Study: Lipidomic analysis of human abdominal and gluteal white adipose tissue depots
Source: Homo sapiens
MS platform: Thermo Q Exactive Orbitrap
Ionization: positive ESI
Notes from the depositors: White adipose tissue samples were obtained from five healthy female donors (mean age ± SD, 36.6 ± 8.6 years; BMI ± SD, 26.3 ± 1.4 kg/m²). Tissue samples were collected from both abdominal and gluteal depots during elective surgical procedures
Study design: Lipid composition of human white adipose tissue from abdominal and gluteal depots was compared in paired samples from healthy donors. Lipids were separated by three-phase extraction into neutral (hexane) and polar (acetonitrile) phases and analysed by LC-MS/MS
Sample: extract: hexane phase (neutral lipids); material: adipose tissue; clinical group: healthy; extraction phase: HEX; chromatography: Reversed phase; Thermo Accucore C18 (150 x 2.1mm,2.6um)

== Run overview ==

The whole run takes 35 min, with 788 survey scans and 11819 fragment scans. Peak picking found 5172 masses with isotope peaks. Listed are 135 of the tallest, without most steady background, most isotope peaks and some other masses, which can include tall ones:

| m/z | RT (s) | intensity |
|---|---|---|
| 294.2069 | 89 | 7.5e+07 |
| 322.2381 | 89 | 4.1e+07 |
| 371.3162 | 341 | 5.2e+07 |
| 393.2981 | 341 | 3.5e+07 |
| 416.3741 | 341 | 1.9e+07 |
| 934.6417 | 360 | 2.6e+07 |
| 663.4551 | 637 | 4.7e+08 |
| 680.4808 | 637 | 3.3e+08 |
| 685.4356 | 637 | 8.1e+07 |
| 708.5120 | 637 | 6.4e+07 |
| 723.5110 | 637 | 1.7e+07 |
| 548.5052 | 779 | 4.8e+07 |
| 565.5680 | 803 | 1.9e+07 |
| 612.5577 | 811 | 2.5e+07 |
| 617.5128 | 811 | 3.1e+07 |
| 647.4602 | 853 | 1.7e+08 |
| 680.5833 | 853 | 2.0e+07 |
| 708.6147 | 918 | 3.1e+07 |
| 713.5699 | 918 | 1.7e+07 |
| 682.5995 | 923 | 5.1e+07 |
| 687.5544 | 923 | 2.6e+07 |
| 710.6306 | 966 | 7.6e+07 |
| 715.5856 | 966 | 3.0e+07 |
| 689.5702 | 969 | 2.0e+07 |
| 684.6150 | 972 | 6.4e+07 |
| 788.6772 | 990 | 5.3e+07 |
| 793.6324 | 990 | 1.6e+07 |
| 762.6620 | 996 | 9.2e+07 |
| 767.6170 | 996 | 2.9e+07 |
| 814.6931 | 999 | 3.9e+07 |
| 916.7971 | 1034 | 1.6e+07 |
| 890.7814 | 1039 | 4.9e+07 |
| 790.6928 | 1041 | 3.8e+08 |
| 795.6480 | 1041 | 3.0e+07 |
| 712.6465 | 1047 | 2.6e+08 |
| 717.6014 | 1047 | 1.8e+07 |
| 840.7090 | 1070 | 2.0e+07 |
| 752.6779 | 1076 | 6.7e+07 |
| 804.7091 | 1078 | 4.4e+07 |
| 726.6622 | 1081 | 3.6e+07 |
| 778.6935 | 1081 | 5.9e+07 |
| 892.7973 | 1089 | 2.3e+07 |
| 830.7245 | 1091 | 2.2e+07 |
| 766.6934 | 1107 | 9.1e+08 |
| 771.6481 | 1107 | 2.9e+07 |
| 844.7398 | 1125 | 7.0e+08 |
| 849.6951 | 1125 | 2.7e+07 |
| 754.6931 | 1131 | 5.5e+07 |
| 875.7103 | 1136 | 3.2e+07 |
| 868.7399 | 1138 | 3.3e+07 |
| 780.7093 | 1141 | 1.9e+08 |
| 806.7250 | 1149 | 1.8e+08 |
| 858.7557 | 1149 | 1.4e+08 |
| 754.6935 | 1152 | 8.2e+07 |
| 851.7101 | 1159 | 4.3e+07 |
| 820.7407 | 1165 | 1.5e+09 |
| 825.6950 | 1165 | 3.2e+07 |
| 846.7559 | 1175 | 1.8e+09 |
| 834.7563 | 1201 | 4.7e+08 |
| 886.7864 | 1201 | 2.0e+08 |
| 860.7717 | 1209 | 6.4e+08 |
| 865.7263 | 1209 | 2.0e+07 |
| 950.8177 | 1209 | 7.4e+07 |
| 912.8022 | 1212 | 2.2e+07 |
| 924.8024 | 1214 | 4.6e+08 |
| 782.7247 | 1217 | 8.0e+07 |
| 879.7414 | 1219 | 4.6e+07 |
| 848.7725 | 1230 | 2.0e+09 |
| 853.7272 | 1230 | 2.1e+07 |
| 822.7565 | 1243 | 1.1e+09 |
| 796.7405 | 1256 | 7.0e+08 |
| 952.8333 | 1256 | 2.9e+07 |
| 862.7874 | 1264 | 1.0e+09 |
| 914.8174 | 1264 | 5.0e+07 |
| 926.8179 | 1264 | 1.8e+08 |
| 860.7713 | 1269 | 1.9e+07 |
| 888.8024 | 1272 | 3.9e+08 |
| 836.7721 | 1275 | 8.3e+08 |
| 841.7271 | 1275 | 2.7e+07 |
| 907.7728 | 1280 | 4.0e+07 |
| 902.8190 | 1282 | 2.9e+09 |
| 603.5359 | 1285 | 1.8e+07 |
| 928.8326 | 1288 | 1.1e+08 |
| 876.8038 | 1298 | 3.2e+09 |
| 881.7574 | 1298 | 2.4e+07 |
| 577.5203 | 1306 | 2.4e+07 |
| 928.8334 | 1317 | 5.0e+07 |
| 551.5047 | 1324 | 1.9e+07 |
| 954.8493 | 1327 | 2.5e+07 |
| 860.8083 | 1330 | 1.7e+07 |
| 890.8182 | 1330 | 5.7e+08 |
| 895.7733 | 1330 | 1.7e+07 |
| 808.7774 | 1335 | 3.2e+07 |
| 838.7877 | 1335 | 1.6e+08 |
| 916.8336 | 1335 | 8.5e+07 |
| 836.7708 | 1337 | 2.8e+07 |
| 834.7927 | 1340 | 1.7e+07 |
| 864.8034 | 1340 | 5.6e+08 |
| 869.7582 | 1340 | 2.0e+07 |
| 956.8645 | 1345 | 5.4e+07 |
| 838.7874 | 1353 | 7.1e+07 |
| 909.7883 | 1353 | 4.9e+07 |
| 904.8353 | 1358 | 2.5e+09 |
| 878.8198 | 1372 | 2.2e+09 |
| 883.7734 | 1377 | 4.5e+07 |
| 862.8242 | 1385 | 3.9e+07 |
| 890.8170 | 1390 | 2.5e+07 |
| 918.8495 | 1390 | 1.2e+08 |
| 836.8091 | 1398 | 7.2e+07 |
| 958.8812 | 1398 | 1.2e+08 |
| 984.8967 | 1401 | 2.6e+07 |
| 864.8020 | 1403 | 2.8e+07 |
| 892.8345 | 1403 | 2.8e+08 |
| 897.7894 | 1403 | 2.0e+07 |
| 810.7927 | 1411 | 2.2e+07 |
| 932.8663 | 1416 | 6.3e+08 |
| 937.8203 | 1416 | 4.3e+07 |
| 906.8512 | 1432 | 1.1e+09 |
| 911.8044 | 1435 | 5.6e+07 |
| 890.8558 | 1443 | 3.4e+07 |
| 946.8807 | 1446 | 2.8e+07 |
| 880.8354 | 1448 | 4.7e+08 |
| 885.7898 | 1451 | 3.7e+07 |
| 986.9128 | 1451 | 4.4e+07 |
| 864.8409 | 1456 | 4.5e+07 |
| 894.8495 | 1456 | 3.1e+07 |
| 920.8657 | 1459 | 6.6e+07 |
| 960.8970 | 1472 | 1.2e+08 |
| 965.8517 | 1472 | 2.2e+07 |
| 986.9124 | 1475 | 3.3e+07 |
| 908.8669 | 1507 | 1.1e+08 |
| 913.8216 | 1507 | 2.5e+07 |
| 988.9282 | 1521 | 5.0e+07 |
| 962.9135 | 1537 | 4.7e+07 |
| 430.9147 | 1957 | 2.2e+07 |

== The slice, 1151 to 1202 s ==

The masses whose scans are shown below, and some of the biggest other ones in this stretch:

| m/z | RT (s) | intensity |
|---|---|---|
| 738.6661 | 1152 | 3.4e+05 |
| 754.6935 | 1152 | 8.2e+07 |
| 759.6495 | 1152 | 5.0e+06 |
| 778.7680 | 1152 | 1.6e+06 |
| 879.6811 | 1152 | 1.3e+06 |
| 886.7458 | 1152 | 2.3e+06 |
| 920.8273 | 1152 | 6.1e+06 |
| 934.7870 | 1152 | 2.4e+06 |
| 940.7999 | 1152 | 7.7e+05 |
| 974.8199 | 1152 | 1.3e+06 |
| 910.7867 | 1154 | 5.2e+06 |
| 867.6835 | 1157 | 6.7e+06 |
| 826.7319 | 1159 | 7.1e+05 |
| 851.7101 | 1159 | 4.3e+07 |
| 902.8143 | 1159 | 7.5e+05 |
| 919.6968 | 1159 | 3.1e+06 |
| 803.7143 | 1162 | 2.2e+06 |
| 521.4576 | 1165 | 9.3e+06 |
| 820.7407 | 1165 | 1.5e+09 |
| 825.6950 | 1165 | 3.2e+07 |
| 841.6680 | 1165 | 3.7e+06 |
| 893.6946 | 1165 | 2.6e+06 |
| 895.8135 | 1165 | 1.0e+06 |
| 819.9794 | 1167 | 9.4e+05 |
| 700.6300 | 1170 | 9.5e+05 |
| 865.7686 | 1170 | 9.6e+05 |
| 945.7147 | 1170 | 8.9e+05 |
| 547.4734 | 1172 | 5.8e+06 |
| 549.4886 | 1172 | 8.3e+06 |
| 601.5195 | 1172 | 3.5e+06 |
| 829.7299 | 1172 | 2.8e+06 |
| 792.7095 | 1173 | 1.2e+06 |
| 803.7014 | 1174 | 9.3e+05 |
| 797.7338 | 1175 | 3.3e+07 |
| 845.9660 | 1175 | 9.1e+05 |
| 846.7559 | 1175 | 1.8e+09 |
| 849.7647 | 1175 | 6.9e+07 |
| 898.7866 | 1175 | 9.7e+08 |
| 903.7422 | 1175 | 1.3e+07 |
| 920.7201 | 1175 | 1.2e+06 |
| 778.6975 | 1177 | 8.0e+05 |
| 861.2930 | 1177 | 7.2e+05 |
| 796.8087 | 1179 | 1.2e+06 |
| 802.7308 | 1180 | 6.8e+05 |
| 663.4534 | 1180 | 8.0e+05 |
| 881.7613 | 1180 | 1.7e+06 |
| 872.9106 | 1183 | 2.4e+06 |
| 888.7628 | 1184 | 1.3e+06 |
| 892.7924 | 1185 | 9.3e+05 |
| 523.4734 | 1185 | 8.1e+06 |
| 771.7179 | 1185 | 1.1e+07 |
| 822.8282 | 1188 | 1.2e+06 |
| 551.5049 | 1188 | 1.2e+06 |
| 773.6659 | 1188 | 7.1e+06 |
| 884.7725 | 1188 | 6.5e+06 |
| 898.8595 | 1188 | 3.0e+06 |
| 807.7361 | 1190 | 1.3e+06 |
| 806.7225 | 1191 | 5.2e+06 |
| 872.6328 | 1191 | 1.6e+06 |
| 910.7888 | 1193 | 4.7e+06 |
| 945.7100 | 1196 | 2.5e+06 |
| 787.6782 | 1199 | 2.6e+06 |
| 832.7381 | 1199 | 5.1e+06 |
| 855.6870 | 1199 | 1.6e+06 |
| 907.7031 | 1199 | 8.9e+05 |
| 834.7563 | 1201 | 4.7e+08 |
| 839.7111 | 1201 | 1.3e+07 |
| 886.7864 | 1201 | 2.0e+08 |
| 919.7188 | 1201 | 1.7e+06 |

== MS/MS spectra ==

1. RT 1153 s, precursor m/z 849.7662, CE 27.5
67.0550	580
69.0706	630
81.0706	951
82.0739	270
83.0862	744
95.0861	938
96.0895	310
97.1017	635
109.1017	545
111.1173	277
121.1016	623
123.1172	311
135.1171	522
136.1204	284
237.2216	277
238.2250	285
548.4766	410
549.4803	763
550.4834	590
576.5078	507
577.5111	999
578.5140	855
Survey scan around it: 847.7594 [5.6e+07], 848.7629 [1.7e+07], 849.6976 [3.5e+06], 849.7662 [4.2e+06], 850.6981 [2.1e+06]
Ion formula C52H101N2O6+; adduct and structure open. Another ion of the same compound would help confirm this.
Peaks:
  577.5111 C36H67NO4+•
  237.2216 C16H29O+
  111.1173 C8H15+
  109.1017 C8H13+
  97.1017 C7H13+
  95.0861 C7H11+
  83.0862 C6H11+
  81.0706 C6H9+
  69.0706 C5H9+
  67.0550 C5H7+

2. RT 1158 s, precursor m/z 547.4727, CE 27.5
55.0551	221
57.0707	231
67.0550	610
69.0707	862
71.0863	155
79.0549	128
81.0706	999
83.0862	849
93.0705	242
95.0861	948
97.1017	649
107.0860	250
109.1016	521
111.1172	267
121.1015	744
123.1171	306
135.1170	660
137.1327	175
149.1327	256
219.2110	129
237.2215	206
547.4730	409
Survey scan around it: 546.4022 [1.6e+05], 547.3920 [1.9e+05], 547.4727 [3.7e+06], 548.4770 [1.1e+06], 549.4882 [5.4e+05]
Ion formula C35H63O4+; adduct and structure open.
Peaks:
  547.4730 precursor
  237.2215 C16H29O+
  219.2110 C16H27+
  111.1172 C8H15+
  109.1016 C8H13+
  107.0860 C8H11+
  97.1017 C7H13+
  95.0861 C7H11+
  93.0705 C7H9+
  83.0862 C6H11+
  81.0706 C6H9+
  79.0549 C6H7+
  71.0863 C5H11+
  69.0707 C5H9+
  67.0550 C5H7+
  57.0707 C4H9+
  55.0551 C4H7+

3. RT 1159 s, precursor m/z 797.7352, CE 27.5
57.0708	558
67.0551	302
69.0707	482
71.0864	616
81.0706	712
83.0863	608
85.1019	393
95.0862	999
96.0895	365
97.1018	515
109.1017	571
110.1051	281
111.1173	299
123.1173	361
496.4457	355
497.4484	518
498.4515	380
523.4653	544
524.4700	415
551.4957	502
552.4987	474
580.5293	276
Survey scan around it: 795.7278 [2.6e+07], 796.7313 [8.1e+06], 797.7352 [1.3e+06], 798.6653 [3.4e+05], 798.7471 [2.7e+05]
Ion formula C48H97N2O6+; adduct and structure open. Another ion of the same compound would help confirm this.
Peaks:
  524.4700 C32H62NO4+
  111.1173 C8H15+
  109.1017 C8H13+
  97.1018 C7H13+
  95.0862 C7H11+
  85.1019 C6H13+
  83.0863 C6H11+
  81.0706 C6H9+
  71.0864 C5H11+
  69.0707 C5H9+
  67.0551 C5H7+
  57.0708 C4H9+

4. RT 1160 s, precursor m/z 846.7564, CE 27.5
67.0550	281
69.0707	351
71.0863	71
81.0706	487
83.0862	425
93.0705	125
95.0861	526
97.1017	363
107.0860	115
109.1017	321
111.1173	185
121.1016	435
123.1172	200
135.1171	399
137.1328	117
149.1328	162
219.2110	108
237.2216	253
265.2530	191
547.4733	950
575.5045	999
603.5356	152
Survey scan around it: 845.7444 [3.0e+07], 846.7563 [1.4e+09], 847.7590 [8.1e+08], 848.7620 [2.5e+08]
Level 3: TG 50:3 | C53H96O6 | [M+NH4]+. Only the total of carbons and double bonds is known.
Peaks:
  603.5356 C39H71O4+
  575.5045 C37H67O4+
  547.4733 C35H63O4+
  265.2530 C18H33O+
  237.2216 C16H29O+
  219.2110 C16H27+
  111.1173 C8H15+
  109.1017 C8H13+
  107.0860 C8H11+
  97.1017 C7H13+
  95.0861 C7H11+
  93.0705 C7H9+
  83.0862 C6H11+
  81.0706 C6H9+
  71.0863 C5H11+
  69.0707 C5H9+
  67.0550 C5H7+

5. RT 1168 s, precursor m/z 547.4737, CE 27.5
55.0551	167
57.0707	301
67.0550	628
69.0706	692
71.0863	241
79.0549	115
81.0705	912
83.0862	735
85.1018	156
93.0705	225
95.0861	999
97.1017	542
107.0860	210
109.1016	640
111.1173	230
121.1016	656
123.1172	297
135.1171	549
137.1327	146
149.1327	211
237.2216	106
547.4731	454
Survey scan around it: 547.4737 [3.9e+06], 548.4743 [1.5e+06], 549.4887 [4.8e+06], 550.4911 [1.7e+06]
Appears at about the same time as scan 4, whose fragments include this mass, so it may be a piece broken off in the ion source. Without that clue: Ion formula C35H63O4+; adduct and structure open.
Peaks:
  547.4731 precursor
  237.2216 C16H29O+
  111.1173 C8H15+
  109.1016 C8H13+
  107.0860 C8H11+
  97.1017 C7H13+
  95.0861 C7H11+
  93.0705 C7H9+
  85.1018 C6H13+
  83.0862 C6H11+
  81.0705 C6H9+
  79.0549 C6H7+
  71.0863 C5H11+
  69.0706 C5H9+
  67.0550 C5H7+
  57.0707 C4H9+
  55.0551 C4H7+

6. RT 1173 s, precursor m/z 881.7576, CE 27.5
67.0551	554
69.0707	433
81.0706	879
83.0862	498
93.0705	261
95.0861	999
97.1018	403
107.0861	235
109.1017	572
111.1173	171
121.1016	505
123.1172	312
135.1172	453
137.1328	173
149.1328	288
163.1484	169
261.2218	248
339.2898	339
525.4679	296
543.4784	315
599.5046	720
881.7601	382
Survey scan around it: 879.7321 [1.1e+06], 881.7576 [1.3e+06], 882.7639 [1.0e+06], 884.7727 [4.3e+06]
Formula only (level 4): C57H100O6, [M+H]+.
Peaks:
  881.7601 precursor
  599.5046 C39H67O4+
  543.4784 C36H63O3+
  525.4679 C36H61O2+
  261.2218 C18H29O+
  163.1484 C12H19+
  111.1173 C8H15+
  109.1017 C8H13+
  107.0861 C8H11+
  97.1018 C7H13+
  95.0861 C7H11+
  93.0705 C7H9+
  83.0862 C6H11+
  81.0706 C6H9+
  69.0707 C5H9+
  67.0551 C5H7+

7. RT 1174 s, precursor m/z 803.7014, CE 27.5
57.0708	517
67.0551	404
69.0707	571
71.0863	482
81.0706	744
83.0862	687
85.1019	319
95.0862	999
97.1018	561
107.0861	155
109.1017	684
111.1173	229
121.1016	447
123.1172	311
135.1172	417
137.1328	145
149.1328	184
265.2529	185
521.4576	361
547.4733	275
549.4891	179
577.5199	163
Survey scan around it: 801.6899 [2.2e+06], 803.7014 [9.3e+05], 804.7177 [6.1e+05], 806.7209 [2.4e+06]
By mass alone: 111.1173 C8H15+, 109.1017 C8H13+, 107.0861 C8H11+, 97.1018 C7H13+, 95.0862 C7H11+, 85.1019 C6H13+, 83.0862 C6H11+, 81.0706 C6H9+, 71.0863 C5H11+, 69.0707 C5H9+, 67.0551 C5H7+.

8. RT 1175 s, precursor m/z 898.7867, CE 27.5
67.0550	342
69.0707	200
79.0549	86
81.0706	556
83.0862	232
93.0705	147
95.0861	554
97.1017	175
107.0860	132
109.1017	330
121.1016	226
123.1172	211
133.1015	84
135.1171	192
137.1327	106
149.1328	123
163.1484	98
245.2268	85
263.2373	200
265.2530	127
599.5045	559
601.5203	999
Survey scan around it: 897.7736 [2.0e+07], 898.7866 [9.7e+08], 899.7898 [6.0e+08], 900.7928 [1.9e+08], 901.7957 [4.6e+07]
Lipid: TG 54:5 (C57H100O6, [M+NH4]+). Sum composition; the individual chains are not resolved.
Peaks:
  601.5203 C39H69O4+
  599.5045 C39H67O4+
  265.2530 C18H33O+
  263.2373 C18H31O+
  245.2268 C18H29+
  163.1484 C12H19+
  133.1015 C10H13+
  109.1017 C8H13+
  107.0860 C8H11+
  97.1017 C7H13+
  95.0861 C7H11+
  93.0705 C7H9+
  83.0862 C6H11+
  81.0706 C6H9+
  79.0549 C6H7+
  69.0707 C5H9+
  67.0550 C5H7+

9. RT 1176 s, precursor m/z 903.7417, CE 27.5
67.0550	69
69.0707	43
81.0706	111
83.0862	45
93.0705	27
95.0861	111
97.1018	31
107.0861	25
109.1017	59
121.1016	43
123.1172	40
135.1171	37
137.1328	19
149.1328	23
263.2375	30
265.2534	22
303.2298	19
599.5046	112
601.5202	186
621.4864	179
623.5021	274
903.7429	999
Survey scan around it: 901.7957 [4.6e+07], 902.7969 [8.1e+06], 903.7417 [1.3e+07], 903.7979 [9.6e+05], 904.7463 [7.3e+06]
Elutes with scan 8, and together they fit one molecule, C57H100O6, as [M+NH4]+ there and [M+Na]+ here. The ion is then C57H100NaO6+.
Peaks:
  903.7429 precursor
  623.5021 C39H68NaO4+
  621.4864 C39H66NaO4+
  265.2534 C18H33O+
  263.2375 C18H31O+
  109.1017 C8H13+
  107.0861 C8H11+
  97.1018 C7H13+
  95.0861 C7H11+
  93.0705 C7H9+
  83.0862 C6H11+
  81.0706 C6H9+
  69.0707 C5H9+
  67.0550 C5H7+

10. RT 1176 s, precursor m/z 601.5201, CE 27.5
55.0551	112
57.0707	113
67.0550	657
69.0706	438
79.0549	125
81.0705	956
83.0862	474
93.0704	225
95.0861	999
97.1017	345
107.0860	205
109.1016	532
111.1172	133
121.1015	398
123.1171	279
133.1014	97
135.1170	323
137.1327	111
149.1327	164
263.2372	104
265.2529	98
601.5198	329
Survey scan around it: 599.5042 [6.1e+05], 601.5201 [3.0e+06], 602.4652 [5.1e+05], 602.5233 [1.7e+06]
Appears at about the same time as scan 8, which has this ion among its fragments, so it may be a piece formed before the scan. From this scan alone: Ion formula C39H69O4+; adduct and structure open.
Peaks:
  601.5198 precursor
  133.1014 C10H13+
  111.1172 C8H15+
  109.1016 C8H13+
  107.0860 C8H11+
  97.1017 C7H13+
  95.0861 C7H11+
  93.0704 C7H9+
  83.0862 C6H11+
  81.0705 C6H9+
  79.0549 C6H7+
  69.0706 C5H9+
  67.0550 C5H7+
  57.0707 C4H9+
  55.0551 C4H7+

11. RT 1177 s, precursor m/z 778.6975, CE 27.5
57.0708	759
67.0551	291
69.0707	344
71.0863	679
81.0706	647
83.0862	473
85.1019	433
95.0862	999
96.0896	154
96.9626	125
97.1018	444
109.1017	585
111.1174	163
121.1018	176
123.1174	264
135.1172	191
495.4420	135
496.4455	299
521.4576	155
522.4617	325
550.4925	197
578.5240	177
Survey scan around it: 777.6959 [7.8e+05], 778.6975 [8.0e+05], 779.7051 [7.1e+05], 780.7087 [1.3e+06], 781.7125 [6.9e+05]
By mass alone: 111.1174 C8H15+, 109.1017 C8H13+, 97.1018 C7H13+, 95.0862 C7H11+, 85.1019 C6H13+, 83.0862 C6H11+, 81.0706 C6H9+, 71.0863 C5H11+, 69.0707 C5H9+, 67.0551 C5H7+.

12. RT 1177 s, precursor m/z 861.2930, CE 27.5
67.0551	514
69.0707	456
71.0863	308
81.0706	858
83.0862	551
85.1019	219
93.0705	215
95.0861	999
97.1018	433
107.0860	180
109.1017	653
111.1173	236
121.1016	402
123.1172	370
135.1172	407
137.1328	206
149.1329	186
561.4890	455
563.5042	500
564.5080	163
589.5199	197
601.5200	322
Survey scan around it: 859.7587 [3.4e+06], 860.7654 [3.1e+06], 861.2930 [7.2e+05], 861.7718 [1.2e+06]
By mass alone: 111.1173 C8H15+, 109.1017 C8H13+, 107.0860 C8H11+, 97.1018 C7H13+, 95.0861 C7H11+, 93.0705 C7H9+, 85.1019 C6H13+, 83.0862 C6H11+, 81.0706 C6H9+, 71.0863 C5H11+, 69.0707 C5H9+, 67.0551 C5H7+. The spectrum may be mixed.

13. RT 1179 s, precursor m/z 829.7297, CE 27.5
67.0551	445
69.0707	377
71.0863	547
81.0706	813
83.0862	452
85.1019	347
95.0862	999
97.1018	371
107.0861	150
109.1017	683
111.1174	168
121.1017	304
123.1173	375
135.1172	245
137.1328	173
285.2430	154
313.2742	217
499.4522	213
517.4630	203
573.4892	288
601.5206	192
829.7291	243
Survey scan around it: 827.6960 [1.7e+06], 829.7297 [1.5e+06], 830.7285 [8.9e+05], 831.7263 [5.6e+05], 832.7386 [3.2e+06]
This mass peaks at the same time as that of scan 4, and together they fit one molecule, C53H96O6, as [M+NH4]+ there and [M+H]+ here. That would make the ion C53H97O6+.
Peaks:
  829.7291 precursor
  601.5206 C39H69O4+
  573.4892 C37H65O4+
  517.4630 C34H61O3+
  499.4522 C34H59O2+
  313.2742 C19H37O3+
  285.2430 C17H33O3+
  111.1174 C8H15+
  109.1017 C8H13+
  107.0861 C8H11+
  97.1018 C7H13+
  95.0862 C7H11+
  85.1019 C6H13+
  83.0862 C6H11+
  81.0706 C6H9+
  71.0863 C5H11+
  69.0707 C5H9+
  67.0551 C5H7+

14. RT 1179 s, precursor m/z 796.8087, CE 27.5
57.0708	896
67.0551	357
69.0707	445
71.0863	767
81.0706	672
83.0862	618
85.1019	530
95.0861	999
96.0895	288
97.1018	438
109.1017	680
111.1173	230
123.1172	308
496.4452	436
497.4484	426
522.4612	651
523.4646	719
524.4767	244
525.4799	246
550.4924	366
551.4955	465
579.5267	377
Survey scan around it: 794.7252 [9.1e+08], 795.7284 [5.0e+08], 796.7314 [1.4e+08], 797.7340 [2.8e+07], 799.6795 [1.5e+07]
By mass alone: 111.1173 C8H15+, 109.1017 C8H13+, 97.1018 C7H13+, 95.0861 C7H11+, 85.1019 C6H13+, 83.0862 C6H11+, 81.0706 C6H9+, 71.0863 C5H11+, 69.0707 C5H9+, 67.0551 C5H7+, 57.0708 C4H9+. The spectrum may be mixed.

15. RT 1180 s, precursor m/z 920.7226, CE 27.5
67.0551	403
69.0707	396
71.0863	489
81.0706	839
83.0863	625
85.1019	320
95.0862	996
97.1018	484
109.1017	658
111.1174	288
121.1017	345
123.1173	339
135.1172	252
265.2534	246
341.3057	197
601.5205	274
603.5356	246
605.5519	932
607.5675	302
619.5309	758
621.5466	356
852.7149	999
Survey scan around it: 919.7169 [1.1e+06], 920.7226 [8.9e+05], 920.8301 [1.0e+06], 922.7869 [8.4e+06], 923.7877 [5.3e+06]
By mass alone: 111.1174 C8H15+, 109.1017 C8H13+, 97.1018 C7H13+, 95.0862 C7H11+, 85.1019 C6H13+, 83.0863 C6H11+, 81.0706 C6H9+, 71.0863 C5H11+, 69.0707 C5H9+, 67.0551 C5H7+. The spectrum may be mixed.

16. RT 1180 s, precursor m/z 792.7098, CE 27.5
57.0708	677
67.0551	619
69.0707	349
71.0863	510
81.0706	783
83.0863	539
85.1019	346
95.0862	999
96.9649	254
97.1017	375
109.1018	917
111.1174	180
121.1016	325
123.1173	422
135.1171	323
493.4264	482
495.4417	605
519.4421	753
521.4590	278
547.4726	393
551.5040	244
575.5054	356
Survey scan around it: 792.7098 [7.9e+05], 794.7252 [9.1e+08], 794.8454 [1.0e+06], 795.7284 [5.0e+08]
Lipid: TG 46:2 (C49H90O6, [M+NH4]+).
Peaks:
  575.5054 C37H67O4+
  521.4590 C33H61O4+
  519.4421 C33H59O4+
  495.4417 C31H59O4+
  493.4264 C31H57O4+
  111.1174 C8H15+
  109.1018 C8H13+
  97.1017 C7H13+
  95.0862 C7H11+
  85.1019 C6H13+
  83.0863 C6H11+
  81.0706 C6H9+
  71.0863 C5H11+
  69.0707 C5H9+
  67.0551 C5H7+
  57.0708 C4H9+

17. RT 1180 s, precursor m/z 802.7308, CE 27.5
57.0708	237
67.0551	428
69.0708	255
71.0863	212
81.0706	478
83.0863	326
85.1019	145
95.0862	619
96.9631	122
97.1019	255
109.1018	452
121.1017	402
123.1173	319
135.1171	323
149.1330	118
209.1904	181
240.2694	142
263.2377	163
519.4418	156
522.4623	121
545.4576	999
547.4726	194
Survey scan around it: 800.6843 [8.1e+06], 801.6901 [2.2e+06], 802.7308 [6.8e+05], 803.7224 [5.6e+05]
Tentative composition C51H96NO5+.
Peaks:
  545.4576 C35H61O4+
  519.4418 C33H59O4+
  263.2377 C18H31O+
  240.2694 C16H34N+
  209.1904 C14H25O+
  109.1018 C8H13+
  97.1019 C7H13+
  95.0862 C7H11+
  85.1019 C6H13+
  83.0863 C6H11+
  81.0706 C6H9+
  71.0863 C5H11+
  69.0708 C5H9+
  67.0551 C5H7+
  57.0708 C4H9+

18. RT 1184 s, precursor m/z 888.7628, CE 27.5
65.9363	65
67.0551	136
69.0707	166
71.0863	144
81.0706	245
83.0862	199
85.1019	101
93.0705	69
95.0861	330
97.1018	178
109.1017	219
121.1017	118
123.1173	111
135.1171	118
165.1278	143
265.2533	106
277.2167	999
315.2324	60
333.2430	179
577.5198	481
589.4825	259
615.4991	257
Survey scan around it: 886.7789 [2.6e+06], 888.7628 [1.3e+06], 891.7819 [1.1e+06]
Tentative composition C55H102NO7+.
Peaks:
  615.4991 C39H67O5+
  577.5198 C37H69O4+
  333.2430 C21H33O3+
  315.2324 C21H31O2+
  277.2167 C18H29O2+
  265.2533 C18H33O+
  165.1278 C11H17O+
  109.1017 C8H13+
  97.1018 C7H13+
  95.0861 C7H11+
  93.0705 C7H9+
  85.1019 C6H13+
  83.0862 C6H11+
  81.0706 C6H9+
  71.0863 C5H11+
  69.0707 C5H9+
  67.0551 C5H7+

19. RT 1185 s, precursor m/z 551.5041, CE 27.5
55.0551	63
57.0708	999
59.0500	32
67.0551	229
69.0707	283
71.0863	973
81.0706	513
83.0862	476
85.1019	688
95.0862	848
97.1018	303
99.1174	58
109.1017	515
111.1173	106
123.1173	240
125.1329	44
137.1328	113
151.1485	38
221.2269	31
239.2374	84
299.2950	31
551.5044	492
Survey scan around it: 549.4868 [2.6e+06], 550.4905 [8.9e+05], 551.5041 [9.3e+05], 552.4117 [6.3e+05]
Tentative composition C35H67O4+.
Peaks:
  551.5044 precursor
  239.2374 C16H31O+
  125.1329 C9H17+
  111.1173 C8H15+
  109.1017 C8H13+
  99.1174 C7H15+
  97.1018 C7H13+
  95.0862 C7H11+
  85.1019 C6H13+
  83.0862 C6H11+
  81.0706 C6H9+
  71.0863 C5H11+
  69.0707 C5H9+
  67.0551 C5H7+
  57.0708 C4H9+
  55.0551 C4H7+

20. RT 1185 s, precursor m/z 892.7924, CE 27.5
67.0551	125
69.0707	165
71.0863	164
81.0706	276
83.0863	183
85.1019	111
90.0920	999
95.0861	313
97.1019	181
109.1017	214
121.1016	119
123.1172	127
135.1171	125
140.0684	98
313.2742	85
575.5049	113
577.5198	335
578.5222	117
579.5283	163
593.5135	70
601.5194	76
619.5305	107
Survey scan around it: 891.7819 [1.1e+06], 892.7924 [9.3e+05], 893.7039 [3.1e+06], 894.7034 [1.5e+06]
By mass alone: 109.1017 C8H13+, 97.1019 C7H13+, 95.0861 C7H11+, 90.0920 C4H12NO+, 85.1019 C6H13+, 83.0863 C6H11+, 81.0706 C6H9+, 71.0863 C5H11+, 69.0707 C5H9+, 67.0551 C5H7+.

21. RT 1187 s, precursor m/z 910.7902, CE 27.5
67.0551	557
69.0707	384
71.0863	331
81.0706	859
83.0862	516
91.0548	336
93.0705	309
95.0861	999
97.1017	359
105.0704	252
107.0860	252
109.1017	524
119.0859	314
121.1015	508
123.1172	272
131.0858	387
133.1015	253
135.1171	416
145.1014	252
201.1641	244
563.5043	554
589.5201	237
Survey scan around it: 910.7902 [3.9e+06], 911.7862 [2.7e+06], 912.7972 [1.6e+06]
triacylglycerol; TG 55:6; C58H100O6; [M+NH4]+. Sum composition; the individual chains are not resolved.
Peaks:
  589.5201 C38H69O4+
  563.5043 C36H67O4+
  201.1641 C15H21+
  145.1014 C11H13+
  133.1015 C10H13+
  131.0858 C10H11+
  119.0859 C9H11+
  109.1017 C8H13+
  107.0860 C8H11+
  105.0704 C8H9+
  97.1017 C7H13+
  95.0861 C7H11+
  93.0705 C7H9+
  91.0548 C7H7+
  83.0862 C6H11+
  81.0706 C6H9+
  71.0863 C5H11+
  69.0707 C5H9+
  67.0551 C5H7+

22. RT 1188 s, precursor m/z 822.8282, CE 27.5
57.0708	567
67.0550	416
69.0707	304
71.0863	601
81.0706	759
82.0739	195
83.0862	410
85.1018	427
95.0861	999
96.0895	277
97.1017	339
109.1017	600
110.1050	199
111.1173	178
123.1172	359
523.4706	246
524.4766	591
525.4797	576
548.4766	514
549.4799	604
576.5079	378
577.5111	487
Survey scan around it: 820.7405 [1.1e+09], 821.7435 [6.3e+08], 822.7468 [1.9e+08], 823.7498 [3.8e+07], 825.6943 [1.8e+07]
By mass alone: 111.1173 C8H15+, 109.1017 C8H13+, 97.1017 C7H13+, 95.0861 C7H11+, 85.1018 C6H13+, 83.0862 C6H11+, 81.0706 C6H9+, 71.0863 C5H11+, 69.0707 C5H9+, 67.0550 C5H7+, 57.0708 C4H9+. The spectrum may be mixed.

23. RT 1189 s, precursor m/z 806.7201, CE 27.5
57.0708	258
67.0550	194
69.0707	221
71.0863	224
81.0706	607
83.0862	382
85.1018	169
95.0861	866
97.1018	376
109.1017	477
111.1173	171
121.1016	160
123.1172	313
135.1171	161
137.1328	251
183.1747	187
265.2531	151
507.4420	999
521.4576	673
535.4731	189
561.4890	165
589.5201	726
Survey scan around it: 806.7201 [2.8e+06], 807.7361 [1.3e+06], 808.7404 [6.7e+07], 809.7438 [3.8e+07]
Ion C50H96NO6+, likely [M+NH4]+ of C50H92O6; structure open.
Peaks:
  589.5201 C38H69O4+
  561.4890 C36H65O4+
  535.4731 C34H63O4+
  521.4576 C33H61O4+
  507.4420 C32H59O4+
  265.2531 C18H33O+
  183.1747 C12H23O+
  111.1173 C8H15+
  109.1017 C8H13+
  97.1018 C7H13+
  95.0861 C7H11+
  85.1018 C6H13+
  83.0862 C6H11+
  81.0706 C6H9+
  71.0863 C5H11+
  69.0707 C5H9+
  67.0550 C5H7+
  57.0708 C4H9+

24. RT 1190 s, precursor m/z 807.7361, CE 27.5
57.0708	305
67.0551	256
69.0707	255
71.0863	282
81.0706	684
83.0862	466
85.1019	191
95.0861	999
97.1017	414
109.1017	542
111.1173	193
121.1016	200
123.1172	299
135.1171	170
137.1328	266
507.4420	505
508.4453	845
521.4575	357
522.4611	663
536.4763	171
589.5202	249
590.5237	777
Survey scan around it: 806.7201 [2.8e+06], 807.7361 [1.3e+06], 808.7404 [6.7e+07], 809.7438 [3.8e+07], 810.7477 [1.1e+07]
By mass alone: 111.1173 C8H15+, 109.1017 C8H13+, 97.1017 C7H13+, 95.0861 C7H11+, 85.1019 C6H13+, 83.0862 C6H11+, 81.0706 C6H9+, 71.0863 C5H11+, 69.0707 C5H9+, 67.0551 C5H7+.

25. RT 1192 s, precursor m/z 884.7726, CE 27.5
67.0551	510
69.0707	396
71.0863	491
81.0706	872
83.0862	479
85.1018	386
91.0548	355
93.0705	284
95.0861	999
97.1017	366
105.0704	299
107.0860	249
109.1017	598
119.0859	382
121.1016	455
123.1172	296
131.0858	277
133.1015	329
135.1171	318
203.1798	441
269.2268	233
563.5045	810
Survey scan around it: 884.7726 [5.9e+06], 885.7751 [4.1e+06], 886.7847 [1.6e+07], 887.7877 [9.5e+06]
triacylglycerol; TG 53:5; C56H98O6; [M+NH4]+. Only the total of carbons and double bonds is known.
Peaks:
  563.5045 C36H67O4+
  269.2268 C20H29+
  203.1798 C15H23+
  133.1015 C10H13+
  131.0858 C10H11+
  119.0859 C9H11+
  109.1017 C8H13+
  107.0860 C8H11+
  105.0704 C8H9+
  97.1017 C7H13+
  95.0861 C7H11+
  93.0705 C7H9+
  91.0548 C7H7+
  85.1018 C6H13+
  83.0862 C6H11+
  81.0706 C6H9+
  71.0863 C5H11+
  69.0707 C5H9+
  67.0551 C5H7+

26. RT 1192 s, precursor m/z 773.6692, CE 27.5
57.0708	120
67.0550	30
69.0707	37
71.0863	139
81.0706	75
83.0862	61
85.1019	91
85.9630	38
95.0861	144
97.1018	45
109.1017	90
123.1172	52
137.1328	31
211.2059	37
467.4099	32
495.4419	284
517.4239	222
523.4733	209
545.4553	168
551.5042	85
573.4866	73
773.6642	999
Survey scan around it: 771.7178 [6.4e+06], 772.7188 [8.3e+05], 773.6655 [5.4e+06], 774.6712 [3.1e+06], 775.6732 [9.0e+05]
By mass alone: 109.1017 C8H13+, 97.1018 C7H13+, 95.0861 C7H11+, 85.1019 C6H13+, 83.0862 C6H11+, 81.0706 C6H9+, 71.0863 C5H11+, 69.0707 C5H9+, 67.0550 C5H7+.

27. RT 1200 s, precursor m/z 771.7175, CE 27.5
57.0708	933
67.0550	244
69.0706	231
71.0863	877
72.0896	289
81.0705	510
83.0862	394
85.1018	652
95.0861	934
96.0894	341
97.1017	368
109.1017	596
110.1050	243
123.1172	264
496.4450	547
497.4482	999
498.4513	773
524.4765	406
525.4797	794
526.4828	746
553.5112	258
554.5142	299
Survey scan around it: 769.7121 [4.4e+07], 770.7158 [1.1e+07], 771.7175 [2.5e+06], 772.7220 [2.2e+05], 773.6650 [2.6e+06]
By mass alone: 109.1017 C8H13+, 97.1017 C7H13+, 95.0861 C7H11+, 85.1018 C6H13+, 83.0862 C6H11+, 81.0705 C6H9+, 71.0863 C5H11+, 69.0706 C5H9+, 67.0550 C5H7+, 57.0708 C4H9+.

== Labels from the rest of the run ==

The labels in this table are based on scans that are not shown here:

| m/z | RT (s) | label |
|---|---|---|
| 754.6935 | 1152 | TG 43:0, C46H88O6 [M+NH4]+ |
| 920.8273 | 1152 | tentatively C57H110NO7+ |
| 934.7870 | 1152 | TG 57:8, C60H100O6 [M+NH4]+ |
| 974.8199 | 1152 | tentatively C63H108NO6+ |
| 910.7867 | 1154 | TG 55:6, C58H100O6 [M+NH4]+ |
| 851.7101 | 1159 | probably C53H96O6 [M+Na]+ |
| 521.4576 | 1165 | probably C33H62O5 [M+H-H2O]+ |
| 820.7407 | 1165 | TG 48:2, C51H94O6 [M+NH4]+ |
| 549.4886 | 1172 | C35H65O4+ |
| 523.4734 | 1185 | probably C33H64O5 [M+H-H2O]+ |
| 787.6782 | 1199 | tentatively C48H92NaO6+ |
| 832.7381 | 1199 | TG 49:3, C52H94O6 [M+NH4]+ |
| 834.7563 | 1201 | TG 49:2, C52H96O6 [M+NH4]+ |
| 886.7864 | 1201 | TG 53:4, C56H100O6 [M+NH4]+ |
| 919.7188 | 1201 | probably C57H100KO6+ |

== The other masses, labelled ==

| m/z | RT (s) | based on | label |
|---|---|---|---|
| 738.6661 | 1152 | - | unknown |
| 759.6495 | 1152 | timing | probably [M+Na]+ of the molecule that gives 754.6935 (TG 43:0) |
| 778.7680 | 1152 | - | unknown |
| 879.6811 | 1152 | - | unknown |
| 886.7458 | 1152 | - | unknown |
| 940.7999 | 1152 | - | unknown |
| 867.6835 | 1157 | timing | probably [M+K]+ of the molecule that gives 851.7101 (C53H96O6) |
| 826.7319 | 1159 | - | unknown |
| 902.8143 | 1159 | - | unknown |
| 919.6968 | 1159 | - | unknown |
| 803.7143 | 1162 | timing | probably [M+H]+ of the molecule that gives 820.7407 (TG 48:2) |
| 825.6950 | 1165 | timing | probably [M+Na]+ of the molecule that gives 820.7407 (TG 48:2) |
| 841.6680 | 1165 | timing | probably [M+K]+ of the molecule that gives 820.7407 (TG 48:2) |
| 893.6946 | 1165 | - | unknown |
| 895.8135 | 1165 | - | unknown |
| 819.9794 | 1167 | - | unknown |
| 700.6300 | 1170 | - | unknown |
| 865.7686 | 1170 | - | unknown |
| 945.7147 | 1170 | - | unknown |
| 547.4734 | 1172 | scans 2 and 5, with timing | C35H63O4+, probably an in-source fragment of the molecule that gives 846.7559 (TG 50:3) |
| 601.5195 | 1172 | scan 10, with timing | C39H69O4+, probably an in-source fragment of the molecule that gives 898.7866 (TG 54:5) |
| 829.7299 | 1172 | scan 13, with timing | probably [M+H]+ of the molecule that gives 846.7559 (TG 50:3) |
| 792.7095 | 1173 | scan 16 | TG 46:2, C49H90O6 [M+NH4]+ |
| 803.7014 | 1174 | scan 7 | unknown |
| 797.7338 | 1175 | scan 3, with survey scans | probably an isotope peak of 794.7250, and not the ion that its scan alone suggests |
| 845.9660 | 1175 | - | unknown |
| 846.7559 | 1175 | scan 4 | TG 50:3, C53H96O6 [M+NH4]+ |
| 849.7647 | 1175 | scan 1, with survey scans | probably an isotope peak of 846.7559, and not the ion that its scan alone suggests |
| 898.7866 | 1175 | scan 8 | TG 54:5, C57H100O6 [M+NH4]+ |
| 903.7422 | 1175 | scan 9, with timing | probably [M+Na]+ of the molecule that gives 898.7866 (TG 54:5) |
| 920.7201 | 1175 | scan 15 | unknown |
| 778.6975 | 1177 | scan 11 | unknown |
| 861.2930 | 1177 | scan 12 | unknown |
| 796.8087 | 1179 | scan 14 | unknown |
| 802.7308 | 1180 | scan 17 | tentatively C51H96NO5+ |
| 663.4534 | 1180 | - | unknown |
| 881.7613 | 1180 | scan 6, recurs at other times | probably C57H100O6 [M+H]+ (perhaps background, or a peak's tail) |
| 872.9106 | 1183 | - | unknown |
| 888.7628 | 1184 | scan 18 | tentatively C55H102NO7+ |
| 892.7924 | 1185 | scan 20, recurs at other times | unknown (perhaps background, or a peak's tail) |
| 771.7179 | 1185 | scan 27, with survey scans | probably an isotope peak of 768.7091 |
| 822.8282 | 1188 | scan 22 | unknown |
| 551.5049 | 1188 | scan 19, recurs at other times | tentatively C35H67O4+ (perhaps background, or a peak's tail) |
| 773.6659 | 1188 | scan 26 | unknown |
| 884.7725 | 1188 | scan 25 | TG 53:5, C56H98O6 [M+NH4]+ |
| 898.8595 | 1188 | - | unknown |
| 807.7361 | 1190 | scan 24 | unknown |
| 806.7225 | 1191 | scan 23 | probably C50H92O6 [M+NH4]+ |
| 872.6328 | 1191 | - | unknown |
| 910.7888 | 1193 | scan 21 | TG 55:6, C58H100O6 [M+NH4]+ |
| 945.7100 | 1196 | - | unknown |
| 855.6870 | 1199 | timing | probably [M+K]+ of the molecule that gives 834.7563 (TG 49:2) |
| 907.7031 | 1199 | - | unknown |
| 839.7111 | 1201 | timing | probably [M+Na]+ of the molecule that gives 834.7563 (TG 49:2) |

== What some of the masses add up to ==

- At 1152 s, 2 masses probably come from one molecule, TG 43:0 (C46H88O6): 754.6935 [M+NH4]+ and 759.6495 [M+Na]+.
- At 1159 s, 2 masses probably come from one molecule, C53H96O6: 851.7101 [M+Na]+ and 867.6835 [M+K]+.
- At 1165 s, 4 masses probably come from one molecule, TG 48:2 (C51H94O6): 820.7407 [M+NH4]+, 803.7143 [M+H]+, 825.6950 [M+Na]+ and 841.6680 [M+K]+.
- At 1175 s, 3 masses probably come from one molecule, TG 50:3 (C53H96O6): 846.7559 [M+NH4]+, 829.7299 [M+H]+ and 547.4734 fragment.
- At 1175 s, 3 masses probably come from one molecule, TG 54:5 (C57H100O6): 898.7866 [M+NH4]+, 903.7422 [M+Na]+ and 601.5195 fragment.
- At 1201 s, 3 masses probably come from one molecule, TG 49:2 (C52H96O6): 834.7563 [M+NH4]+, 839.7111 [M+Na]+ and 855.6870 [M+K]+.